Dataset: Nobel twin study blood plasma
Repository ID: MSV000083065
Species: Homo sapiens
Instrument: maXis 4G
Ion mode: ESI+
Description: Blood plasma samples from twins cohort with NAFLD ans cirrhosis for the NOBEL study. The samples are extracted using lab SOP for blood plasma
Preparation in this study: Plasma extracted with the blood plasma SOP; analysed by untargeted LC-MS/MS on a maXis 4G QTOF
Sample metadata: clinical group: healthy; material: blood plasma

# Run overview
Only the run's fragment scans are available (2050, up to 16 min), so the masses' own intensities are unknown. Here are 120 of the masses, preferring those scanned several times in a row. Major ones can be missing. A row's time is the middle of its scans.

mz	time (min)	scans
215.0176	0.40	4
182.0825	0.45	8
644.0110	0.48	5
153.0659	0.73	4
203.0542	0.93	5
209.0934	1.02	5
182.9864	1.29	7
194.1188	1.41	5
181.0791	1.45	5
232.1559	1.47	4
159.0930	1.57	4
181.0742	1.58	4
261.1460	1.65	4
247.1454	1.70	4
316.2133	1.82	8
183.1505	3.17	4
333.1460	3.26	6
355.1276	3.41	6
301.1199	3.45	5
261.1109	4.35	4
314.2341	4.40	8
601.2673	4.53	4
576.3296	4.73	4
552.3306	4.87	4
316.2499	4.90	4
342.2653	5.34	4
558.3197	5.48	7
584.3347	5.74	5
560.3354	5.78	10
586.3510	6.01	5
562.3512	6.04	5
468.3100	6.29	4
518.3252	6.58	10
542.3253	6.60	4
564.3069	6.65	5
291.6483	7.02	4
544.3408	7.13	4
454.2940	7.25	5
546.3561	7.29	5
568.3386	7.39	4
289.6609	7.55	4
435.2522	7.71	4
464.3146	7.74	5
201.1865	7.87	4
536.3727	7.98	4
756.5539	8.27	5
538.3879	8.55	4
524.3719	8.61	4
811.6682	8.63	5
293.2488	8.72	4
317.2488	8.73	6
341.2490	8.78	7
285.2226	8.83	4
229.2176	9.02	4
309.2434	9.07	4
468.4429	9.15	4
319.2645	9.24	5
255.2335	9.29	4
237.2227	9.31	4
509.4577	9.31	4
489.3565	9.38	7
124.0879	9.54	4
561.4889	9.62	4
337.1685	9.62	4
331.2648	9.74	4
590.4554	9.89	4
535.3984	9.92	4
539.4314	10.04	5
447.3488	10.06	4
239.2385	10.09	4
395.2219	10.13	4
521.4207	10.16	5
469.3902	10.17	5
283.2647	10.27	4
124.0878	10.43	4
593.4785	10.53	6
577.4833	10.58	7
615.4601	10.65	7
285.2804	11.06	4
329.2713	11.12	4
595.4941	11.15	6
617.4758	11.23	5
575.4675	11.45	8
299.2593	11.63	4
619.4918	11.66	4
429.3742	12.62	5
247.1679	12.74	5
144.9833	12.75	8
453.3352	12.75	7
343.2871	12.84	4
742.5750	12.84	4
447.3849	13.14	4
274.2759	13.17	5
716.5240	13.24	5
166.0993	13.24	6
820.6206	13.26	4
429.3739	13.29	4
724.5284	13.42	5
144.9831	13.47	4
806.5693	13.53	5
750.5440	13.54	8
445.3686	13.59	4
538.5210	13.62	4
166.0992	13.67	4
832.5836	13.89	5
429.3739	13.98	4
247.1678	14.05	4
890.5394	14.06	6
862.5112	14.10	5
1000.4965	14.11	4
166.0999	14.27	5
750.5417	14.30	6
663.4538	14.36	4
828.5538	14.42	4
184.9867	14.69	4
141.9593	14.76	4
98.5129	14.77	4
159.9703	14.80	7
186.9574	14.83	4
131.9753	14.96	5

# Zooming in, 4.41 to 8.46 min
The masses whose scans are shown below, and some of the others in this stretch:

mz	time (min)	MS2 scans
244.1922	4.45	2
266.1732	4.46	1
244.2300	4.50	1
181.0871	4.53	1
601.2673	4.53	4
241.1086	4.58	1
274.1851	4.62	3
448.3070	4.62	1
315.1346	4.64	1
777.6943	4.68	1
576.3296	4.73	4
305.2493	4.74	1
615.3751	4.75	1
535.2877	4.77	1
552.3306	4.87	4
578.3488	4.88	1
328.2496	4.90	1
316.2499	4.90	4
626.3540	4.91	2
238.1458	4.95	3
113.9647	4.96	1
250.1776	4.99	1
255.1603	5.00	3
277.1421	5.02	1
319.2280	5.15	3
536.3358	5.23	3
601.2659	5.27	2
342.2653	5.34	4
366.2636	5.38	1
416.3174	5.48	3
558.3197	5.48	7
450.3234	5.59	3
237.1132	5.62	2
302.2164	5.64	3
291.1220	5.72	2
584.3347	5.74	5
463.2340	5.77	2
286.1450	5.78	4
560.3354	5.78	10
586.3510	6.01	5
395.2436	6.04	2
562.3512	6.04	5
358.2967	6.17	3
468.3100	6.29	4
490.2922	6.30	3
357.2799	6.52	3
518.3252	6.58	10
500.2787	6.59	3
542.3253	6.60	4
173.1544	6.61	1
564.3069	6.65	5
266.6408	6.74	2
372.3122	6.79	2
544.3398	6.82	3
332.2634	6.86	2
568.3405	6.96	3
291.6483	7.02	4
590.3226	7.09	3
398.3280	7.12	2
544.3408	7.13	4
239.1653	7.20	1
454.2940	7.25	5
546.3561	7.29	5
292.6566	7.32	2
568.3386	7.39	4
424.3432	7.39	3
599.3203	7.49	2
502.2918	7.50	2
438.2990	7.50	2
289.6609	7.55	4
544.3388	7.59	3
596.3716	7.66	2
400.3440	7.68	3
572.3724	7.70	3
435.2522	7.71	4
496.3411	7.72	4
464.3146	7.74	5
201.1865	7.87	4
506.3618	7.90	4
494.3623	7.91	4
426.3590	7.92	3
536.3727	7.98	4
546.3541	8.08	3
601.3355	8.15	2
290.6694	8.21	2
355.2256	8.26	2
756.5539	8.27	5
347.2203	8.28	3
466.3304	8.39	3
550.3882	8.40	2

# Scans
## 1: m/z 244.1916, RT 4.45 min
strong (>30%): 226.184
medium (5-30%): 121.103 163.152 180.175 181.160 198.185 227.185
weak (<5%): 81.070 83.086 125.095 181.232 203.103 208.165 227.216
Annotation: Ion formula C13H26NO3+; adduct and structure open. This scan alone may not settle the call.

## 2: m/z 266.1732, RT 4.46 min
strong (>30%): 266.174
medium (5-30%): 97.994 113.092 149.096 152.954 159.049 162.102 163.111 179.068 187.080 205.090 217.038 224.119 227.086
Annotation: Tentative composition C13H25NNaO3+. Another ion of the same compound would help confirm this.

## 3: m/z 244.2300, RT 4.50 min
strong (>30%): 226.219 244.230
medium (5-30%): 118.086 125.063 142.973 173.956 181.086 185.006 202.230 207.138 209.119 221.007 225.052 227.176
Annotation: Tentative composition C14H30NO2+. This scan alone may not settle the call. Some main peaks are unassigned, so the spectrum may be mixed.

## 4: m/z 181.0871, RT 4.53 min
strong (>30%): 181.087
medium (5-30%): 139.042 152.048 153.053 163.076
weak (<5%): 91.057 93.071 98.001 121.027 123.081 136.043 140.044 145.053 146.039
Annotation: Ion C10H13O3+, likely [M+H]+ of C10H12O3; structure open.

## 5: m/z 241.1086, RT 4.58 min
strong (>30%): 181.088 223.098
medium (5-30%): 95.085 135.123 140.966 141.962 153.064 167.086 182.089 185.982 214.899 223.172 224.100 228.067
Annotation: Ion C12H17O5+, likely [M+H]+ of C12H16O5; structure open.
Peak assignments: m/z 223.098 C12H15O4+; m/z 181.088 C10H13O3+; m/z 95.085 C7H11+

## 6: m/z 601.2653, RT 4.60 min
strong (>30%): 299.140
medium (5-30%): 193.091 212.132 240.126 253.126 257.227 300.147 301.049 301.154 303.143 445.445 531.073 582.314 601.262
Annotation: Tentative composition C33H37N4O7+. This scan alone may not settle the call.
Peak assignments: m/z 601.262 C33H37N4O7+ (precursor); m/z 300.147 C14H22NO6+; m/z 299.140 C17H19N2O3+; m/z 257.227 C19H29+

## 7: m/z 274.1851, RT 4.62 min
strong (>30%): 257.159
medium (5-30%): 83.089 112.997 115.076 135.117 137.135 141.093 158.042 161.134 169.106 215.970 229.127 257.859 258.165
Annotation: Tentative composition C14H28NO2S+.
Peak assignments: m/z 257.159 C14H25O2S+; m/z 229.127 C12H21O2S+; m/z 169.106 C10H17S+; m/z 161.134 C12H17+; m/z 141.093 C8H13O2+; m/z 135.117 C10H15+; m/z 115.076 C6H11O2+

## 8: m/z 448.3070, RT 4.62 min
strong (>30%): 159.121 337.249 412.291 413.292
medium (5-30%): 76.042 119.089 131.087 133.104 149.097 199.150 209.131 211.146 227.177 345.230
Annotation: Ion formula C26H42NO5+; adduct and structure open.

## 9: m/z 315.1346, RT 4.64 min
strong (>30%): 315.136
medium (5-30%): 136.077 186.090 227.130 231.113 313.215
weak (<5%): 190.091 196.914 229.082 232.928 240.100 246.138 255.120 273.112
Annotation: Tentative composition C17H19N2O4+.

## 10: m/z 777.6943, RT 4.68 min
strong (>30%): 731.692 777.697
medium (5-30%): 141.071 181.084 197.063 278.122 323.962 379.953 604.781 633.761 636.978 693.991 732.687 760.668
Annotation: Tentative composition C49H93O6+. This scan alone may not settle the call.

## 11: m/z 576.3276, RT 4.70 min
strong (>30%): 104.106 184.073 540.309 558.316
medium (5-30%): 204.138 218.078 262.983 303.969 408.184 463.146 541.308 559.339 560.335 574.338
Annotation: Ion formula C28H51NO9P+; adduct and structure open. This scan alone may not settle the call.

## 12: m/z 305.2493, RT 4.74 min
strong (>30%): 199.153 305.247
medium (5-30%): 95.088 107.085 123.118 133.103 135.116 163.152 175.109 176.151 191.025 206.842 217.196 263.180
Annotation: Tentative composition C20H33O2+.

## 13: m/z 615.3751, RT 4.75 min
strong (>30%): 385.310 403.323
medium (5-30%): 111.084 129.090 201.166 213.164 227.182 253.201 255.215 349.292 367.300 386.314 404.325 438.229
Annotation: Ion C32H55O11+, likely [M+H]+ of C32H54O11; structure open.
Peak assignments: m/z 403.323 C26H43O3+; m/z 385.310 C26H41O2+; m/z 227.182 C17H23+; m/z 213.164 C16H21+; m/z 201.166 C15H21+

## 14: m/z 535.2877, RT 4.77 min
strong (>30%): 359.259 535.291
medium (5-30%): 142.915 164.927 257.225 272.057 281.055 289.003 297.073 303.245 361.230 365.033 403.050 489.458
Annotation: Tentative composition C27H44NaO9+. This scan alone may not settle the call.

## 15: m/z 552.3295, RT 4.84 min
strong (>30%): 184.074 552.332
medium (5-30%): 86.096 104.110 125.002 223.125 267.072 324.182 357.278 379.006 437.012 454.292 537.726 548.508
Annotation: Tentatively the lipid LPC 18:2;O2 (C26H50NO9P, [M+H]+). This scan alone may not settle the call.
Peak assignments: m/z 552.332 C26H51NO9P+ (precursor); m/z 454.292 C21H45NO7P+; m/z 357.278 C24H37O2+; m/z 184.074 C5H15NO4P+; m/z 86.096 C5H12N+

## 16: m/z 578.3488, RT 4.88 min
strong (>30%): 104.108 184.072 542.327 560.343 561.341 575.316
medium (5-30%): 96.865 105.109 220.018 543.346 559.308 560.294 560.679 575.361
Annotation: Ion formula C28H53NO9P+; adduct and structure open. This scan alone may not settle the call.

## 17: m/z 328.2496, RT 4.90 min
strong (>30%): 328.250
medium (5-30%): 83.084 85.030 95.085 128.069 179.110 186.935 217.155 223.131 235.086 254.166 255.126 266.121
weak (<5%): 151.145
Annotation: Tentative composition C18H34NO4+.

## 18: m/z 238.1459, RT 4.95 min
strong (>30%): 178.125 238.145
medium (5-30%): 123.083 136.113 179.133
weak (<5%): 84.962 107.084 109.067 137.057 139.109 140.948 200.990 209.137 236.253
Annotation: Ion C13H20NO3+, likely [M+H]+ of C13H19NO3; structure open. This scan alone may not settle the call.
Peak assignments: m/z 238.145 C13H20NO3+ (precursor); m/z 178.125 C11H16NO+; m/z 136.113 C9H14N+; m/z 109.067 C7H9O+

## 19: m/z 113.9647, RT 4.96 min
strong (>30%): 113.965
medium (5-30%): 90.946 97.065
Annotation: Reads as iron adduct ion (FeC2H4NO+). This scan alone may not settle the call.

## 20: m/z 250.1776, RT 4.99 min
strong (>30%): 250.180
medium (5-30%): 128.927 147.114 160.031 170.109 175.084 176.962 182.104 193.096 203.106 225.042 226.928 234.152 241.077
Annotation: Tentative composition C13H25NNaO2+. Another ion of the same compound would help confirm this.

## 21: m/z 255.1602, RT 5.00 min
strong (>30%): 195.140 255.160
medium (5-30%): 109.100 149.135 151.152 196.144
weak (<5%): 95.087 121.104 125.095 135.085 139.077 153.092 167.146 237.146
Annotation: Ion C14H23O4+, likely [M+H]+ of C14H22O4; structure open. This scan alone may not settle the call.
Peak assignments: m/z 255.160 C14H23O4+ (precursor); m/z 195.140 C12H19O2+; m/z 139.077 C8H11O2+

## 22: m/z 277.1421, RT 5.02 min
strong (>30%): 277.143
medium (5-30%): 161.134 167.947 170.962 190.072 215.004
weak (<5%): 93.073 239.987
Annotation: Comes out with scan 21, and together they fit one molecule, C14H22O4, as [M+H]+ there and [M+Na]+ here. From this scan alone: Tentative composition C16H21O4+. This scan alone may not settle the call.

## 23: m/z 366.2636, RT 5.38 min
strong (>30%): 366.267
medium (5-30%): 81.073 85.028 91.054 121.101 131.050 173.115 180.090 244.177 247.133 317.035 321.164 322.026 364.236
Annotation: Tentative composition C21H36NO4+. This scan alone may not settle the call.

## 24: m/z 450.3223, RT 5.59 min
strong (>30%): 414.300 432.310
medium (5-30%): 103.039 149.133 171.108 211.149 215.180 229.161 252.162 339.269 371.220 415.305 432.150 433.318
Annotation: Ion formula C26H44NO5+; adduct and structure open.
Peak assignments: m/z 432.310 C26H42NO4+; m/z 414.300 C26H40NO3+; m/z 339.269 C24H35O+; m/z 252.162 C14H22NO3+; m/z 229.161 C16H21O+; m/z 215.180 C16H23+; m/z 211.149 C16H19+; m/z 149.133 C11H17+; m/z 103.039 C4H7O3+

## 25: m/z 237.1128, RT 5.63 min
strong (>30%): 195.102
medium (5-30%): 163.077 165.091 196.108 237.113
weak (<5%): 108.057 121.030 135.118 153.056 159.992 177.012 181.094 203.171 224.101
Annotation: Ion C13H17O4+, likely [M+H]+ of C13H16O4; structure open.
Peak assignments: m/z 237.113 C13H17O4+ (precursor); m/z 195.102 C11H15O3+; m/z 165.091 C10H13O2+; m/z 163.077 C10H11O2+; m/z 153.056 C8H9O3+
Possible structures for C13H16O4 [M+H]+ (probability): 0.19 [2,6-dimethoxy-4-[(E)-prop-1-enyl]phenyl] acetate, CC=Cc1cc(OC)c(OC(C)=O)c(OC)c1; 0.81 other

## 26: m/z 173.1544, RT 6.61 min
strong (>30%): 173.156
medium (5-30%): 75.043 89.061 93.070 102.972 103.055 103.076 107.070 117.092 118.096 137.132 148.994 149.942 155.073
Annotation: Ion C10H21O2+, likely [M+H]+ of C10H20O2; structure open.
Peak assignments: m/z 173.156 C10H21O2+ (precursor); m/z 117.092 C6H13O2+; m/z 103.076 C5H11O2+; m/z 93.070 C7H9+; m/z 75.043 C3H7O2+
Possible structures for C10H20O2 [M+H]+ (probability): 0.32 Methyl nonanoate, CCCCCCCCC(=O)OC; 0.17 Capric acid, CCCCCCCCCC(=O)O; 0.05 Butyl hexanoate, CCCCCC(=O)OCCCC; 0.46 other

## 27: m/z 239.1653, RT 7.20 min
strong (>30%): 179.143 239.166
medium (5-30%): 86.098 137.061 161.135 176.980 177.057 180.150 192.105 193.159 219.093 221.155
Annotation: Ion formula C14H23O3+; adduct and structure open.
Peak assignments: m/z 239.166 C14H23O3+ (precursor); m/z 221.155 C14H21O2+; m/z 193.159 C13H21O+; m/z 179.143 C12H19O+; m/z 161.135 C12H17+; m/z 137.061 C8H9O2+
Possible structures for C14H22O3 [M+H]+ (probability): 0.07 3-(5-heptylfuran-2-yl)propanoic acid, CCCCCCCc1ccc(CCC(=O)O)o1; 0.04 3,4-Dimethyl-5-pentyl-2-furanpropanoic acid, CCCCCc1oc(CCC(=O)O)c(C)c1C; 0.89 other

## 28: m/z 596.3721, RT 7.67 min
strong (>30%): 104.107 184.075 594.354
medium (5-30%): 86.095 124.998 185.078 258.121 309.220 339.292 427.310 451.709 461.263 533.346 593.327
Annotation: Fragments are those of a lysophosphatidylcholine. Mass fits LPC 24:6, C32H54NO7P, as [M+H]+.
Peak assignments: m/z 533.346 C31H50O5P+; m/z 339.292 C21H39O3+; m/z 309.220 C15H34O4P+; m/z 184.075 C5H15NO4P+; m/z 104.107 C5H14NO+

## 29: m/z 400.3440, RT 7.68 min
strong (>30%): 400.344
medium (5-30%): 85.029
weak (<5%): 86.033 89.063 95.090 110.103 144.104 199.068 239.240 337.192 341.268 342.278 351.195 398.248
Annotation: acylcarnitine; CAR 16:0; C23H45NO4; [M+H]+.
Peak assignments: m/z 400.344 C23H46NO4+ (precursor); m/z 341.268 C20H37O4+; m/z 239.240 C16H31O+; m/z 85.029 C4H5O2+

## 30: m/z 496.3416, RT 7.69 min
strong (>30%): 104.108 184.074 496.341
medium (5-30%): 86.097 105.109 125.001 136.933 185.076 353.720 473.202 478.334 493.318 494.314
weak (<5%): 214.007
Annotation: Lipid: LPC 16:0 (C24H50NO7P, [M+H]+).
Peak assignments: m/z 496.341 C24H51NO7P+ (precursor); m/z 478.334 C24H49NO6P+; m/z 184.074 C5H15NO4P+; m/z 125.001 C2H6O4P+; m/z 104.108 C5H14NO+; m/z 86.097 C5H12N+

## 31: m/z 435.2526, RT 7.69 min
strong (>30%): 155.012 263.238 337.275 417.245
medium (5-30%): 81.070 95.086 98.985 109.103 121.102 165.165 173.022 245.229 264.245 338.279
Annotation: Ion formula C21H40O7P+; adduct and structure open.
Peak assignments: m/z 417.245 C21H38O6P+; m/z 337.275 C21H37O3+; m/z 263.238 C18H31O+; m/z 245.229 C18H29+; m/z 173.022 C3H10O6P+; m/z 165.165 C12H21+; m/z 155.012 C3H8O5P+; m/z 121.102 C9H13+; m/z 98.985 H4O4P+; m/z 95.086 C7H11+; m/z 81.070 C6H9+

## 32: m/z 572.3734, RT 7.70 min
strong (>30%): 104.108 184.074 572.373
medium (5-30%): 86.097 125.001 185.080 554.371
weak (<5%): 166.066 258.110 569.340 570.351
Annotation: Fragments are those of a lysophosphatidylcholine. Mass fits LPC 22:4, C30H54NO7P, as [M+H]+. The chain is known only by its carbons and double bonds.
Peak assignments: m/z 572.373 C30H55NO7P+ (precursor); m/z 184.074 C5H15NO4P+; m/z 166.066 C12H8N+; m/z 125.001 C2H6O4P+; m/z 104.108 C5H14NO+; m/z 86.097 C5H12N+

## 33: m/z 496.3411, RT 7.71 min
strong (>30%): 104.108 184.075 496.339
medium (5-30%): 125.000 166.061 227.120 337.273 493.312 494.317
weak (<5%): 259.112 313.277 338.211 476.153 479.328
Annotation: Level 3: LPC 16:0 | C24H50NO7P | [M+H]+.
Peak assignments: m/z 496.339 C24H51NO7P+ (precursor); m/z 337.273 C21H37O3+; m/z 184.075 C5H15NO4P+; m/z 125.000 C2H6O4P+; m/z 104.108 C5H14NO+

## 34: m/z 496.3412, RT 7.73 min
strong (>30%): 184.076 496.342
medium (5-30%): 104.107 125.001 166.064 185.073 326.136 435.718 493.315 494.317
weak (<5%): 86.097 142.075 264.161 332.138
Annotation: Lipid: LPC 16:0 (C24H50NO7P, [M+H]+). The spectrum gives chain length, not branching or attachment site.
Peak assignments: m/z 496.342 C24H51NO7P+ (precursor); m/z 326.136 C12H25NO7P+; m/z 264.161 C15H22NO3+; m/z 166.064 C5H13NO3P+; m/z 125.001 C2H6O4P+; m/z 104.107 C5H14NO+; m/z 86.097 C5H12N+

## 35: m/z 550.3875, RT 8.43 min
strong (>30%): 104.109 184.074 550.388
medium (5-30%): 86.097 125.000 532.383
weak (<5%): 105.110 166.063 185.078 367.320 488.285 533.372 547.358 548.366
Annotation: Lipid LPC 20:1 (C28H56NO7P, [M+H]+); chains and positions are not fixed.
Peak assignments: m/z 550.388 C28H57NO7P+ (precursor); m/z 532.383 C28H55NO6P+; m/z 184.074 C5H15NO4P+; m/z 125.000 C2H6O4P+; m/z 86.097 C5H12N+

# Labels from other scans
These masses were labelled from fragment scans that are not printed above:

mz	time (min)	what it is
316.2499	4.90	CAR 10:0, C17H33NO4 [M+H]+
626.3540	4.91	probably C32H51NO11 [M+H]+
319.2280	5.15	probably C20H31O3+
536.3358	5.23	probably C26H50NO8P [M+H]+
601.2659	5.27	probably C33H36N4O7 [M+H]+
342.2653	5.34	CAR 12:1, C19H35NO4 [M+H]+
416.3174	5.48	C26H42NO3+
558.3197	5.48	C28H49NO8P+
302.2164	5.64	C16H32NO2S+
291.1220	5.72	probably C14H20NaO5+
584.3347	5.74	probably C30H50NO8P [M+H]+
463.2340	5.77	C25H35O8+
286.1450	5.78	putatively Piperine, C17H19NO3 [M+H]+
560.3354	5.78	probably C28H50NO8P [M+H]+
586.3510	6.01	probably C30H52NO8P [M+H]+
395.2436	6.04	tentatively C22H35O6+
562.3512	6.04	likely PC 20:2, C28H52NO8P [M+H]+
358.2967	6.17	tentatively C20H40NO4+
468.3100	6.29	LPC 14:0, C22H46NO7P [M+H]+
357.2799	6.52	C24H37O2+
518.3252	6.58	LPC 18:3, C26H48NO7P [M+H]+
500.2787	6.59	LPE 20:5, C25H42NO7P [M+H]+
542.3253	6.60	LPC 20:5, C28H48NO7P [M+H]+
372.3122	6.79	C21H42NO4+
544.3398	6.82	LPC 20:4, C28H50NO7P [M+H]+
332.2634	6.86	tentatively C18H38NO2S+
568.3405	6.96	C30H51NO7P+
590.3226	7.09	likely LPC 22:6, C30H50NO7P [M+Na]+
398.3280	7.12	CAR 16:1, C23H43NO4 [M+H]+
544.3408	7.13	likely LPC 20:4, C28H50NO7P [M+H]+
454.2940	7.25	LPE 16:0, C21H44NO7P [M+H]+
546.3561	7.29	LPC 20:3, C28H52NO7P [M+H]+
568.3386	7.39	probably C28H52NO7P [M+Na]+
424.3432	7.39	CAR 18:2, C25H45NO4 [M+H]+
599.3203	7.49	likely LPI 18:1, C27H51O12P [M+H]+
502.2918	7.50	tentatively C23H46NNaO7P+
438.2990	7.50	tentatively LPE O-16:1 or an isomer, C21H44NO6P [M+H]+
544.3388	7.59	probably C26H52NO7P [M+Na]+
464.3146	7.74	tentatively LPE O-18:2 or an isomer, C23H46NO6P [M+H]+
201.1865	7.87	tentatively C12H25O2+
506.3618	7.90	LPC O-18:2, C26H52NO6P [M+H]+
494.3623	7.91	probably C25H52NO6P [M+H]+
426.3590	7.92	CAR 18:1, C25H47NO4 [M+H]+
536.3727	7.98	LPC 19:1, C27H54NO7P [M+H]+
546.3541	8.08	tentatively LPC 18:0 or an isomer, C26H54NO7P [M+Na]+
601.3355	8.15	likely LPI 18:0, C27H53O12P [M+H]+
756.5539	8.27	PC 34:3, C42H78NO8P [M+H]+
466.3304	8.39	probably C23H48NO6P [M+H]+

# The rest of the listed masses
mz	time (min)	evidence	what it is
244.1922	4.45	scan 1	probably C13H26NO3+
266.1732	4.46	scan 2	tentatively C13H25NNaO3+
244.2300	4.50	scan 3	tentatively C14H30NO2+ (the spectrum may be mixed)
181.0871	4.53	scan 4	probably C10H12O3 [M+H]+
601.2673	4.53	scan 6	tentatively C33H37N4O7+
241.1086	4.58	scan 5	probably C12H16O5 [M+H]+
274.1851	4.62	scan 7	tentatively C14H28NO2S+
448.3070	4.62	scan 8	probably C26H42NO5+
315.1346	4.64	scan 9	tentatively C17H19N2O4+
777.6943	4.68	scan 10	tentatively C49H93O6+
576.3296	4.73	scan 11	probably C28H51NO9P+
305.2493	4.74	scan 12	tentatively C20H33O2+
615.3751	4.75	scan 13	probably C32H54O11 [M+H]+
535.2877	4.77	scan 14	tentatively C27H44NaO9+
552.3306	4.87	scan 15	tentatively LPC 18:2;O2, C26H50NO9P [M+H]+
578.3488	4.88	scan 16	probably C28H53NO9P+
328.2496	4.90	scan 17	tentatively C18H34NO4+
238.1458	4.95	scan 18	probably C13H19NO3 [M+H]+
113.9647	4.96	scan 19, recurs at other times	probably an iron adduct ion (perhaps background, or a peak's tail)
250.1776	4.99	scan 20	tentatively C13H25NNaO2+
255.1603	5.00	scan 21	probably C14H22O4 [M+H]+
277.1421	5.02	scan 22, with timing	tentatively C16H21O4+, though it may just be [M+Na]+ of the molecule that gives 255.1603 (C14H22O4)
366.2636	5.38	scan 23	tentatively C21H36NO4+
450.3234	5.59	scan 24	C26H44NO5+
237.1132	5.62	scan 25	probably C13H16O4 [M+H]+
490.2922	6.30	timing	probably [M+Na]+ of the molecule that gives 468.3100 (LPC 14:0)
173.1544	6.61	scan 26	probably C10H20O2 [M+H]+
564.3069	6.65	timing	probably [M+Na]+ of the molecule that gives 542.3253 (LPC 20:5)
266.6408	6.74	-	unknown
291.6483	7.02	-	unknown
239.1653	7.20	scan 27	C14H23O3+
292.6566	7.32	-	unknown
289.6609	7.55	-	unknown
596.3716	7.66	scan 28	LPC 24:6, C32H54NO7P [M+H]+
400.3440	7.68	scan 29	CAR 16:0, C23H45NO4 [M+H]+
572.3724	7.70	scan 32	LPC 22:4, C30H54NO7P [M+H]+
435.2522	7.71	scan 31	C21H40O7P+
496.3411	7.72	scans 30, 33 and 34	LPC 16:0, C24H50NO7P [M+H]+
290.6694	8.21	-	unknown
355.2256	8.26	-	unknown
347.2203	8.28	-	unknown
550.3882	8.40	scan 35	LPC 20:1, C28H56NO7P [M+H]+

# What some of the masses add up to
- At 6.29 min, 2 masses probably come from one molecule, LPC 14:0 (C22H46NO7P): 468.3100 [M+H]+ and 490.2922 [M+Na]+.
- At 6.60 min, 2 masses probably come from one molecule, LPC 20:5 (C28H48NO7P): 542.3253 [M+H]+ and 564.3069 [M+Na]+.